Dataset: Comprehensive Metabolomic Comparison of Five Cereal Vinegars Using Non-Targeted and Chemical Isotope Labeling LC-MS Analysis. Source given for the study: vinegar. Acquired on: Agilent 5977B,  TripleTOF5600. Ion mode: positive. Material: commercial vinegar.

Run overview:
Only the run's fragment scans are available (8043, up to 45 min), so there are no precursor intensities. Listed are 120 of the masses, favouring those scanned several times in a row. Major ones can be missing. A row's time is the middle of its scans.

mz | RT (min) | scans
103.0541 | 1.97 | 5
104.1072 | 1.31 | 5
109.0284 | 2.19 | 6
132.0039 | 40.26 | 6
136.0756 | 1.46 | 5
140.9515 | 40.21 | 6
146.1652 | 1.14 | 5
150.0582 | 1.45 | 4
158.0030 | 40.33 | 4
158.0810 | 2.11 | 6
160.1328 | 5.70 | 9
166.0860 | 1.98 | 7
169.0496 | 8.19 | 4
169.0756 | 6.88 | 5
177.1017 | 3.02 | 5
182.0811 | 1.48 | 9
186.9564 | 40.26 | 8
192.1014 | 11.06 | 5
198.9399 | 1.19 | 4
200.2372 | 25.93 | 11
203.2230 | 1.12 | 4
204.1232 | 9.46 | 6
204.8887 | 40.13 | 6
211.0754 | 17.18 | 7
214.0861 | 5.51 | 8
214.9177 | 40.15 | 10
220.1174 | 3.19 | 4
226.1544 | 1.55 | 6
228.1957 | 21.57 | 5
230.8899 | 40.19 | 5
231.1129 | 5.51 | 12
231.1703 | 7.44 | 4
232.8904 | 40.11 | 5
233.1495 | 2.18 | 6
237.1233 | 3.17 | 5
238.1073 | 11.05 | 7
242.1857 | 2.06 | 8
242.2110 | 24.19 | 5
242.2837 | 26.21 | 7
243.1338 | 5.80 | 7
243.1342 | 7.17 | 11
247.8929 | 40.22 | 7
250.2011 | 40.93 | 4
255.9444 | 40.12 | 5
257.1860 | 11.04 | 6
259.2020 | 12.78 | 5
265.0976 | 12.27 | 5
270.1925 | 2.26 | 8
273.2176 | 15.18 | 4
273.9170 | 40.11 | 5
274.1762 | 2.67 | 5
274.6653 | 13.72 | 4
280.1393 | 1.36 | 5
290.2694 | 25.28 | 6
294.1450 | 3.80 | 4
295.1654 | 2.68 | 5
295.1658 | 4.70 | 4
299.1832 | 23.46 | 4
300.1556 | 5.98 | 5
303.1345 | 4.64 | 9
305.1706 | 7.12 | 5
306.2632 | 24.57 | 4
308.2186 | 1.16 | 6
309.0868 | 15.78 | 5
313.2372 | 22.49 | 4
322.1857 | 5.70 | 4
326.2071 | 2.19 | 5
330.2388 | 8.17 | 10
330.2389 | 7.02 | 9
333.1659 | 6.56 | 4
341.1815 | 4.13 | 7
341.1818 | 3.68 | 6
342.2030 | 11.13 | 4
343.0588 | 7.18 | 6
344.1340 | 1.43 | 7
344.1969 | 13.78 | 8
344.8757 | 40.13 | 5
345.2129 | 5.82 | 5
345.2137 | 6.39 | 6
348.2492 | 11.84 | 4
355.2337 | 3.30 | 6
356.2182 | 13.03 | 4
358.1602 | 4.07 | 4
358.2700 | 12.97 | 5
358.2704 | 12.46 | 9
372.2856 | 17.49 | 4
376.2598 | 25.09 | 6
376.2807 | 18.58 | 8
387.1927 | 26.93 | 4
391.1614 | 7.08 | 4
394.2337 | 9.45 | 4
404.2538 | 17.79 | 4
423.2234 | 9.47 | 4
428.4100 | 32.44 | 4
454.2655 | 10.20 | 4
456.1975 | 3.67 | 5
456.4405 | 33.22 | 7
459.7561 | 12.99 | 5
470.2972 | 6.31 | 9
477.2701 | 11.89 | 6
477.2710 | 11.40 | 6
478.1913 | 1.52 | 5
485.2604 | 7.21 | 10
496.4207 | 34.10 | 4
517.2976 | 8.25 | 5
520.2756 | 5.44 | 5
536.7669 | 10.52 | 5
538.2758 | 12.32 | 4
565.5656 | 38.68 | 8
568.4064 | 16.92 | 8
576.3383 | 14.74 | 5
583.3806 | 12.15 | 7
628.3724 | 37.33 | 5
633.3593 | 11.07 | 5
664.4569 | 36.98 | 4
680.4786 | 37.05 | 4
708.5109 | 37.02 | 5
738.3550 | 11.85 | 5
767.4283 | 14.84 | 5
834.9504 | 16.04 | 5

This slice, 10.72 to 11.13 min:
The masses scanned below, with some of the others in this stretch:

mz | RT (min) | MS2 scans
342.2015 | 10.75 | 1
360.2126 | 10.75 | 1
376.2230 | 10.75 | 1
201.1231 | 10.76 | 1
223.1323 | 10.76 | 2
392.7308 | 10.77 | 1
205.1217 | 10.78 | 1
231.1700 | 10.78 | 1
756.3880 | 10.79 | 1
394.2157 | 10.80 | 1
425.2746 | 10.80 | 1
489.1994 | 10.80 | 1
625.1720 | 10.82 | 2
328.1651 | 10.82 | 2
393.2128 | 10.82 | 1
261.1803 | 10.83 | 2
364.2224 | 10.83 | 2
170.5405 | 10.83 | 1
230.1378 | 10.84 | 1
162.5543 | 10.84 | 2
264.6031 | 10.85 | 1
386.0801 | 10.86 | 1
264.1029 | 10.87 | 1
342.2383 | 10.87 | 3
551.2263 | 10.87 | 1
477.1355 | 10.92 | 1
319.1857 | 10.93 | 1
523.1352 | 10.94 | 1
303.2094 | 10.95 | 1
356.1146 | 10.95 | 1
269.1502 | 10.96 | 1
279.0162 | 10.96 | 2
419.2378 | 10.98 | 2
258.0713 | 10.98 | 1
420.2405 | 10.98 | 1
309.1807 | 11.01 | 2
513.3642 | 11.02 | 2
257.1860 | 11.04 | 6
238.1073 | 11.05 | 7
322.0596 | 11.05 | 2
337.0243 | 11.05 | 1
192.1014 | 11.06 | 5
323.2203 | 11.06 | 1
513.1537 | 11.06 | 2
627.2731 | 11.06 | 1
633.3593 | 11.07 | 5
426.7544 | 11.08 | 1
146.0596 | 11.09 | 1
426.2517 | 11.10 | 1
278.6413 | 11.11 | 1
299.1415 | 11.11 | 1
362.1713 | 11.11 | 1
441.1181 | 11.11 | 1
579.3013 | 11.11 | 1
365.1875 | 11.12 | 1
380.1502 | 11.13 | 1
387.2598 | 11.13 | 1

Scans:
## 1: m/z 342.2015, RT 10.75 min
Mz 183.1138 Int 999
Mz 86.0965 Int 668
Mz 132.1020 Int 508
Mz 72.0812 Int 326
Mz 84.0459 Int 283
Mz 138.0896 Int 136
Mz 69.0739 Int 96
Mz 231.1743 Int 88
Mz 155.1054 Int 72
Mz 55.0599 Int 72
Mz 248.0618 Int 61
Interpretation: Ion C16H28N3O5+, likely [M+H]+ of C16H27N3O5; structure open.
Peaks: m/z 72.0812 C4H10N+ | m/z 86.0965 C5H12N+ | m/z 132.1020 C6H14NO2+ | m/z 183.1138 C9H15N2O2+
Chance of each structure for C16H27N3O5 [M+H]+: CC(C)CC(NC(=O)C(NC(=O)C1CCC(=O)N1)C(C)C)C(=O)O (in silico): 0.09 | CCC(C)C(NC(=O)C(NC(=O)C1CCC(=O)N1)C(C)C)C(=O)O (in silico): 0.04 | other: 0.87

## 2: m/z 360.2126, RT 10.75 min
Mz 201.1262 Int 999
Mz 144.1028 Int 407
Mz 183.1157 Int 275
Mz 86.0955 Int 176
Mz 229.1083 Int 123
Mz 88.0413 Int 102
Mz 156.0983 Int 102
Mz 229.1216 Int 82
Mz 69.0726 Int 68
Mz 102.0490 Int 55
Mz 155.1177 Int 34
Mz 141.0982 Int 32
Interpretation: Ion formula C16H30N3O6+; adduct and structure open. This scan alone may not settle the call.

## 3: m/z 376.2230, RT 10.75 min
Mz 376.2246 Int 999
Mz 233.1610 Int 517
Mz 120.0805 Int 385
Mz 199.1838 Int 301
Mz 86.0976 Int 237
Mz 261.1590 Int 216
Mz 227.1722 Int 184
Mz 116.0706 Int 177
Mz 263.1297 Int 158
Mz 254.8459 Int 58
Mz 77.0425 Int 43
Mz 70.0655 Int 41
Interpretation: Ion formula C20H30N3O4+; adduct and structure open. This ion alone may not settle the call.
Peaks: m/z 70.0655 C4H8N+ | m/z 86.0976 C5H12N+ | m/z 116.0706 C5H10NO2+ | m/z 120.0805 C8H10N+ | m/z 261.1590 C15H21N2O2+ | m/z 263.1297 C15H19O4+ | m/z 376.2246 C20H30N3O4+ precursor

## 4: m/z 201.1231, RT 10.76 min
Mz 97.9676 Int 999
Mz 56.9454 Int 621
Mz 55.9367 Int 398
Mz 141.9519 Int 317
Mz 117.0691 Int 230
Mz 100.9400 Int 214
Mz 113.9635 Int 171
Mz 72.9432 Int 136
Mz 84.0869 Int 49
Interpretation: Ion formula probably C9H17N2O3+. May be an in-source fragment. Much of the strong signal is not assigned to this ion.

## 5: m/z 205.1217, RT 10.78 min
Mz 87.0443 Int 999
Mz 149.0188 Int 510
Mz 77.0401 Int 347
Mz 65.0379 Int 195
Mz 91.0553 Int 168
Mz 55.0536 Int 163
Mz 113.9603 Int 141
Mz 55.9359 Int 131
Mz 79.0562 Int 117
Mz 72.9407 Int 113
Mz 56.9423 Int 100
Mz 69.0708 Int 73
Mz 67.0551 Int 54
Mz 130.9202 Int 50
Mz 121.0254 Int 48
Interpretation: Ion formula probably C13H17O2+.
Peaks: m/z 55.0536 C4H7+ | m/z 65.0379 C5H5+ | m/z 67.0551 C5H7+ | m/z 69.0708 C5H9+ | m/z 87.0443 C4H7O2+ | m/z 91.0553 C7H7+

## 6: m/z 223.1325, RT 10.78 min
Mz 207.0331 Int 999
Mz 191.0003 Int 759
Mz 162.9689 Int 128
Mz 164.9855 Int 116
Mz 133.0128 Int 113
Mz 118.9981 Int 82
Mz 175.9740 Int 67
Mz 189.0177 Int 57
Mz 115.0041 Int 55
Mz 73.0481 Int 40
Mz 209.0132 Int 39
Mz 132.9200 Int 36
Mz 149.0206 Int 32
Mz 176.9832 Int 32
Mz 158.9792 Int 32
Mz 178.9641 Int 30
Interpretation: Ion formula probably C13H19O3+. This spectrum alone may not be enough to confirm it. Much of the strong signal is not assigned to this ion.

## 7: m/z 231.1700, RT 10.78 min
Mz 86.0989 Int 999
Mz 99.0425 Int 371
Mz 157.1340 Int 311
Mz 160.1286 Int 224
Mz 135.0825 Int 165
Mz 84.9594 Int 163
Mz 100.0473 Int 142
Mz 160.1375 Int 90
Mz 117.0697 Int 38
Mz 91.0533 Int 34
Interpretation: Ion formula probably C11H23N2O3+. Much of the strong signal is not assigned to this ion.

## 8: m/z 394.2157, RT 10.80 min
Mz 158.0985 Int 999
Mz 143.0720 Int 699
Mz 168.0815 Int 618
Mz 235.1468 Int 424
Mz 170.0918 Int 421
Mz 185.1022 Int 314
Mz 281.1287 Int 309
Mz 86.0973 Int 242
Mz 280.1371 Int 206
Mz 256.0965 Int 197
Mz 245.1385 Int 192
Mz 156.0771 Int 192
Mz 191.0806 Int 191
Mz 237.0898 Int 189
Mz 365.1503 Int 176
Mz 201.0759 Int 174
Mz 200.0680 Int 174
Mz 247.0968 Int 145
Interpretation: Ion formula probably C19H29N4O5+. The selected precursor is its M+1 isotope peak.

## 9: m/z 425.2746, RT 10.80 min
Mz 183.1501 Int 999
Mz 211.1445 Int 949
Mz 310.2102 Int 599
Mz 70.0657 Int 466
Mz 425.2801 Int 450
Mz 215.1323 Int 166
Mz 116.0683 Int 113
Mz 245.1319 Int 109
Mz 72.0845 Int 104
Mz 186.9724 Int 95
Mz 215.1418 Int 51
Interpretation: Ion C21H37N4O5+, likely [M+H]+ of C21H36N4O5; structure open.
Peaks: m/z 70.0657 C4H8N+ | m/z 183.1501 C10H19N2O+ | m/z 211.1445 C11H19N2O2+ | m/z 425.2801 C21H37N4O5+ precursor
Chance of each structure for C21H36N4O5 [M+H]+: CC(C)CC(N)C(=O)N1CCCC1C(=O)NC(C(=O)N1CCCC1C(=O)O)C(C)C (in silico): 0.11 | CCC(C)C(N)C(=O)N1CCCC1C(=O)NC(C(=O)N1CCCC1C(=O)O)C(C)C (in silico): 0.03 | other: 0.86

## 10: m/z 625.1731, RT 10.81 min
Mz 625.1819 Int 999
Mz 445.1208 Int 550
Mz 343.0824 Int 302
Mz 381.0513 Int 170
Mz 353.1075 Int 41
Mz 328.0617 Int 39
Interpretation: Candidate ion formulas, none certain: C26H34NaO16+, score 0.75. Top candidate: [M+Na]+ of C26H34O16. If C26H34NaO16+: peaks explained: 445.1208 C15H25O15+, 343.0824 C18H15O7+.

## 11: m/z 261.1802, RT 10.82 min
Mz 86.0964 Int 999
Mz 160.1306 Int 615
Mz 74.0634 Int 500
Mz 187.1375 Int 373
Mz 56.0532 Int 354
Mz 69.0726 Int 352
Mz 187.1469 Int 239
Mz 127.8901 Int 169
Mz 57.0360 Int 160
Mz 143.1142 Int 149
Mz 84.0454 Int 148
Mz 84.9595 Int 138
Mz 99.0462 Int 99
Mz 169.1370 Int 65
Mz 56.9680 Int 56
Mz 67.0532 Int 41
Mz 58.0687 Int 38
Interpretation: Ion formula probably C12H25N2O4+. This spectrum alone may not be enough to confirm it. Much of the strong signal is not assigned to this ion.

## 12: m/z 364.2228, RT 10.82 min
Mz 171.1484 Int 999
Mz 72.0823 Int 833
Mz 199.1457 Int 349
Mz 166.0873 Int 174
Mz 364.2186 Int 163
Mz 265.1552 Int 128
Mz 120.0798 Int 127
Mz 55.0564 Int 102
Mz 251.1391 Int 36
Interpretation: Ion formula probably C19H30N3O4+. This spectrum alone may not be enough to confirm it.

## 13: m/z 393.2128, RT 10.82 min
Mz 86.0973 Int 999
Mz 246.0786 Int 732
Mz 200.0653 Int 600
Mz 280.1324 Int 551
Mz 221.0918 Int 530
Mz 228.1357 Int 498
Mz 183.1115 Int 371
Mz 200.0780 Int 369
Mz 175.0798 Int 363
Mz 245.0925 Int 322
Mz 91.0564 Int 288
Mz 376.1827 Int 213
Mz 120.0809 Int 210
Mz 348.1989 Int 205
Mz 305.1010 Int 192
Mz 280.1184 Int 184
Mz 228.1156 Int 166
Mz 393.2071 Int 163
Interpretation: Ion formula probably C19H29N4O5+.
Peaks: m/z 86.0973 C5H12N+ | m/z 120.0809 C8H10N+ | m/z 221.0918 C11H13N2O3+ | m/z 228.1156 C15H16O2+• | m/z 245.0925 C13H13N2O3+ | m/z 246.0786 C16H10N2O+• | m/z 280.1184 C14H18NO5+ | m/z 305.1010 C14H15N3O5+•
Chance of each structure for C19H28N4O5 [M+H]+: Leu-Asn-Phe, CC(C)CC(N)C(=O)NC(CC(N)=O)C(=O)NC(Cc1ccccc1)C(=O)O: 0.14 | Ile-Asn-Phe, CCC(C)C(N)C(=O)NC(CC(N)=O)C(=O)NC(Cc1ccccc1)C(=O)O: 0.10 | Leu-Phe-Asn, CC(C)CC(N)C(=O)NC(Cc1ccccc1)C(=O)NC(CC(N)=O)C(=O)O: 0.09 | Ile-Phe-Asn, CCC(C)C(N)C(=O)NC(Cc1ccccc1)C(=O)NC(CC(N)=O)C(=O)O: 0.06 | other: 0.61

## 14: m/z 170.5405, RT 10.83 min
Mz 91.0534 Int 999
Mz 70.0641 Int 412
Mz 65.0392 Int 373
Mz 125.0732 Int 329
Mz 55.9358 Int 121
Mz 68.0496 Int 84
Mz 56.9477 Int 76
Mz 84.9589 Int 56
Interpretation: Unknown.

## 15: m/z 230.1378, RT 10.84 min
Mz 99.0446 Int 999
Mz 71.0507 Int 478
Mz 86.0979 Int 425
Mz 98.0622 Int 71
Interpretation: Ion formula C11H20NO4+; adduct and structure open. This ion alone may not settle the call.
Peaks: m/z 99.0446 C5H7O2+

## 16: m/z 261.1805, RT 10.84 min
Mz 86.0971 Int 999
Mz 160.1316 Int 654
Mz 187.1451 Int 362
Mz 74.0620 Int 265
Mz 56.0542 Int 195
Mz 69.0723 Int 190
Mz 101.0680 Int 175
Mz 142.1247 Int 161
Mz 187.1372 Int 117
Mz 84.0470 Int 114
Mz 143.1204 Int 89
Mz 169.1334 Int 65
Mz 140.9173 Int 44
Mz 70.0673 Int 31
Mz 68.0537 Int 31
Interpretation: Ion formula probably C12H25N2O4+. This spectrum alone may not be enough to confirm it.

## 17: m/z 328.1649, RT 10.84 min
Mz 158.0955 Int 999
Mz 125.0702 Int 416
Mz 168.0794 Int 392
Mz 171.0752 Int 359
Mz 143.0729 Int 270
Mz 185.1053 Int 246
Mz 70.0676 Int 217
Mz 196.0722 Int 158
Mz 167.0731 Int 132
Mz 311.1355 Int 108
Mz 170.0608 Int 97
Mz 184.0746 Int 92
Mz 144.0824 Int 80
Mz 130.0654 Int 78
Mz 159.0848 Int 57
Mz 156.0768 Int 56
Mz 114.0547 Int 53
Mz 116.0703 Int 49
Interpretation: By mass alone: 156.0768 C6H10N3O2+, 130.0654 C9H8N+, 114.0547 C5H8NO2+.

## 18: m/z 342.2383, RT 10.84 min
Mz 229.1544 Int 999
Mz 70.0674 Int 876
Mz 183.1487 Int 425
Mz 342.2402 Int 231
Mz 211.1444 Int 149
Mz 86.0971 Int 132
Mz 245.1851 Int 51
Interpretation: Level 2: diprotin A | C17H31N3O4 | [M+H]+ | CCC(C)C(N)C(=O)N1CCCC1C(=O)NC(C(=O)O)C(C)CC Stereochemistry is not determined.
Peaks: m/z 86.0971 C5H12N+ | m/z 183.1487 C10H19N2O+ | m/z 211.1444 C11H19N2O2+ | m/z 229.1544 C11H21N2O3+ | m/z 342.2402 C17H32N3O4+ precursor

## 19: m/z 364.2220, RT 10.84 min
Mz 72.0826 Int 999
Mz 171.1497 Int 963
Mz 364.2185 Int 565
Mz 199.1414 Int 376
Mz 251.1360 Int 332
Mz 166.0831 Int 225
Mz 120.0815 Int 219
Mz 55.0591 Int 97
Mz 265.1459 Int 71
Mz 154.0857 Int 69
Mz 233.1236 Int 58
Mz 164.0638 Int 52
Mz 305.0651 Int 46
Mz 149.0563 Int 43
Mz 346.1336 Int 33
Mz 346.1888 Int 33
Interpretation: By mass alone: 171.1497 C9H19N2O+, 120.0815 C8H10N+. Often a marker: 120.0815 (phenylalanine immonium); isomers are possible.

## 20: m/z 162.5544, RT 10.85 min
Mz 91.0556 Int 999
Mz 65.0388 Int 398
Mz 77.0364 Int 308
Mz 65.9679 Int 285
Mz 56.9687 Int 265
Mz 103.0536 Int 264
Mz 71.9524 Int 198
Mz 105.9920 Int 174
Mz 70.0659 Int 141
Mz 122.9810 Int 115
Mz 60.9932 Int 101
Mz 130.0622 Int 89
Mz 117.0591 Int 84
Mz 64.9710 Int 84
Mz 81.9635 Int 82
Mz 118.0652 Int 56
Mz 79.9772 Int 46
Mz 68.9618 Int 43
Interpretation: No annotation.

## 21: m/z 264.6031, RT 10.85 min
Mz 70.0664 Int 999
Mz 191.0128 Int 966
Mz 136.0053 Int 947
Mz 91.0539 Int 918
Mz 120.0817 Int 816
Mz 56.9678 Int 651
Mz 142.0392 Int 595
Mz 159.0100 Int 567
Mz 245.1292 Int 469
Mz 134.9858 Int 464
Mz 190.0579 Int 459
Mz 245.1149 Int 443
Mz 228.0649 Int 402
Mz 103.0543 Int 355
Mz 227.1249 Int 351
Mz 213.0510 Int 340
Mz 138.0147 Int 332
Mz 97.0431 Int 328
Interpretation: Unassigned.

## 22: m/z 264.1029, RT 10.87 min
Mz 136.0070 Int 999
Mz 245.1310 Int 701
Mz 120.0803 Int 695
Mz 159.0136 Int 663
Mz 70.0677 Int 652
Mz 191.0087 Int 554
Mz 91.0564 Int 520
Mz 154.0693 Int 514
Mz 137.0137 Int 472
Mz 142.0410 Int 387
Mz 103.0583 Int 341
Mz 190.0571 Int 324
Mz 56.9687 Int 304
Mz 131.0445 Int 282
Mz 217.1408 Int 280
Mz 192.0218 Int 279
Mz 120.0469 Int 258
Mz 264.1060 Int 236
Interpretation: By mass alone: 120.0803 C8H10N+. Often a marker: 120.0803 (phenylalanine immonium); isomers are possible.

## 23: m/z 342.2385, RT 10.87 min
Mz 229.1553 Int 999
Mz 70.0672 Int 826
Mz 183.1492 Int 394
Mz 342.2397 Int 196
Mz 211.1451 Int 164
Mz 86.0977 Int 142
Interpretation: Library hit: diprotin A; C17H31N3O4; [M+H]+; C(=O)(NC(C(=O)O)C(C)CC)C1CCCN1C(=O)C(N)C(C)CC. No standard was run, so an isomer is possible.
Peaks: m/z 183.1492 C10H19N2O+ | m/z 211.1451 C11H19N2O2+ | m/z 229.1553 C11H21N2O3+ | m/z 342.2397 C17H32N3O4+ precursor

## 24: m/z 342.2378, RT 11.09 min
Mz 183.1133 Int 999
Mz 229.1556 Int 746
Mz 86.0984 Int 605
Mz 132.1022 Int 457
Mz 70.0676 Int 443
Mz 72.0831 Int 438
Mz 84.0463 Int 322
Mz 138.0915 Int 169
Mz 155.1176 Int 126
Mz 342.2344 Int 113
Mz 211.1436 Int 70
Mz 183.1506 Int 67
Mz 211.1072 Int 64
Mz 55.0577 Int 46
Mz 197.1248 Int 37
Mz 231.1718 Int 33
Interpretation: Ion C17H32N3O4+, likely [M+H]+ of C17H31N3O4; structure open.
Peaks: m/z 132.1022 C6H14NO2+ | m/z 138.0915 C8H12NO+ | m/z 155.1176 C8H15N2O+ | m/z 183.1133 C9H15N2O2+ | m/z 211.1072 C10H15N2O3+ | m/z 211.1436 C11H19N2O2+ | m/z 229.1556 C11H21N2O3+

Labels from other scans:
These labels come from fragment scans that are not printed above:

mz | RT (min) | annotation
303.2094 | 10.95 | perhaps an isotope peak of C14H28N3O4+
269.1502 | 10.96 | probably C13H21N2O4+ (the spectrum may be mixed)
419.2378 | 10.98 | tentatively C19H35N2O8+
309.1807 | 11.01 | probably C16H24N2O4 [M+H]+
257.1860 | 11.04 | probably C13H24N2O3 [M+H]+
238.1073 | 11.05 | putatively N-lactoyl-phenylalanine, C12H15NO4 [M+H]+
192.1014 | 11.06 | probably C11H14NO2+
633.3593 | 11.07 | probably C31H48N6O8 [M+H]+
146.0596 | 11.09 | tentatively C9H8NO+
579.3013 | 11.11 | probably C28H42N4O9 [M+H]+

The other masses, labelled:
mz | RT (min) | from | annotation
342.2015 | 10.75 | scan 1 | probably C16H27N3O5 [M+H]+
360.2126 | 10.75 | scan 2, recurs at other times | probably C16H30N3O6+ (perhaps background, or a peak's tail)
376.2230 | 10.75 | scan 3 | probably C20H30N3O4+
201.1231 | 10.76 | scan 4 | tentatively C9H17N2O3+ (the spectrum may be mixed)
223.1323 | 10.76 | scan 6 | tentatively C13H19O3+ (the spectrum may be mixed)
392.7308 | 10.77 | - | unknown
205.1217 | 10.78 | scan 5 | tentatively C13H17O2+
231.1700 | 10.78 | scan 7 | tentatively C11H23N2O3+ (the spectrum may be mixed)
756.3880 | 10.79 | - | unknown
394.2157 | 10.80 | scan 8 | perhaps an isotope peak of C19H29N4O5+
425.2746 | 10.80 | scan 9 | probably C21H36N4O5 [M+H]+
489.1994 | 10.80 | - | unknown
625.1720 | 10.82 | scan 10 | unknown
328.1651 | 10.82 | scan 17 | unknown
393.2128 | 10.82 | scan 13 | tentatively C19H29N4O5+
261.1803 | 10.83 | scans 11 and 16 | tentatively C12H25N2O4+ (the spectrum may be mixed)
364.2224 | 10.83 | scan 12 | tentatively C19H30N3O4+
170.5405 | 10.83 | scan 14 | unknown
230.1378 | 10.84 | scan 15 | probably C11H20NO4+
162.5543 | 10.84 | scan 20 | unknown
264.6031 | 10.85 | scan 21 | unknown
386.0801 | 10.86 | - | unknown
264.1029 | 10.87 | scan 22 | unknown
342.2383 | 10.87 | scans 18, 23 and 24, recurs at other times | putatively diprotin A or an isomer, C17H31N3O4 [M+H]+ (perhaps background, or a peak's tail)
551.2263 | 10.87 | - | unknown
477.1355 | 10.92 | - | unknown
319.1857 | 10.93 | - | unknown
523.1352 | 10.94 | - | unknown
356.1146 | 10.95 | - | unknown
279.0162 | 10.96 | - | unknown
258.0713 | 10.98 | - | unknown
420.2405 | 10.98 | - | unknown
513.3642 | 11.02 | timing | probably [2M+H]+ of the molecule that gives 257.1860 (C13H24N2O3)
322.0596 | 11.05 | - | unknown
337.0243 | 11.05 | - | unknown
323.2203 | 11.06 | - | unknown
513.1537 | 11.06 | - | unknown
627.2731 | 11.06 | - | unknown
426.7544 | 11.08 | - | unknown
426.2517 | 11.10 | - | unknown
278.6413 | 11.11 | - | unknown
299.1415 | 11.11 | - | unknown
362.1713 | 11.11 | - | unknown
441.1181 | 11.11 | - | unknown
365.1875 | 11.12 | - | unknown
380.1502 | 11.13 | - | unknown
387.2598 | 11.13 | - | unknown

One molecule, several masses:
- At 11.04 min, 2 masses probably come from one molecule, C13H24N2O3: 257.1860 [M+H]+ and 513.3642 [2M+H]+.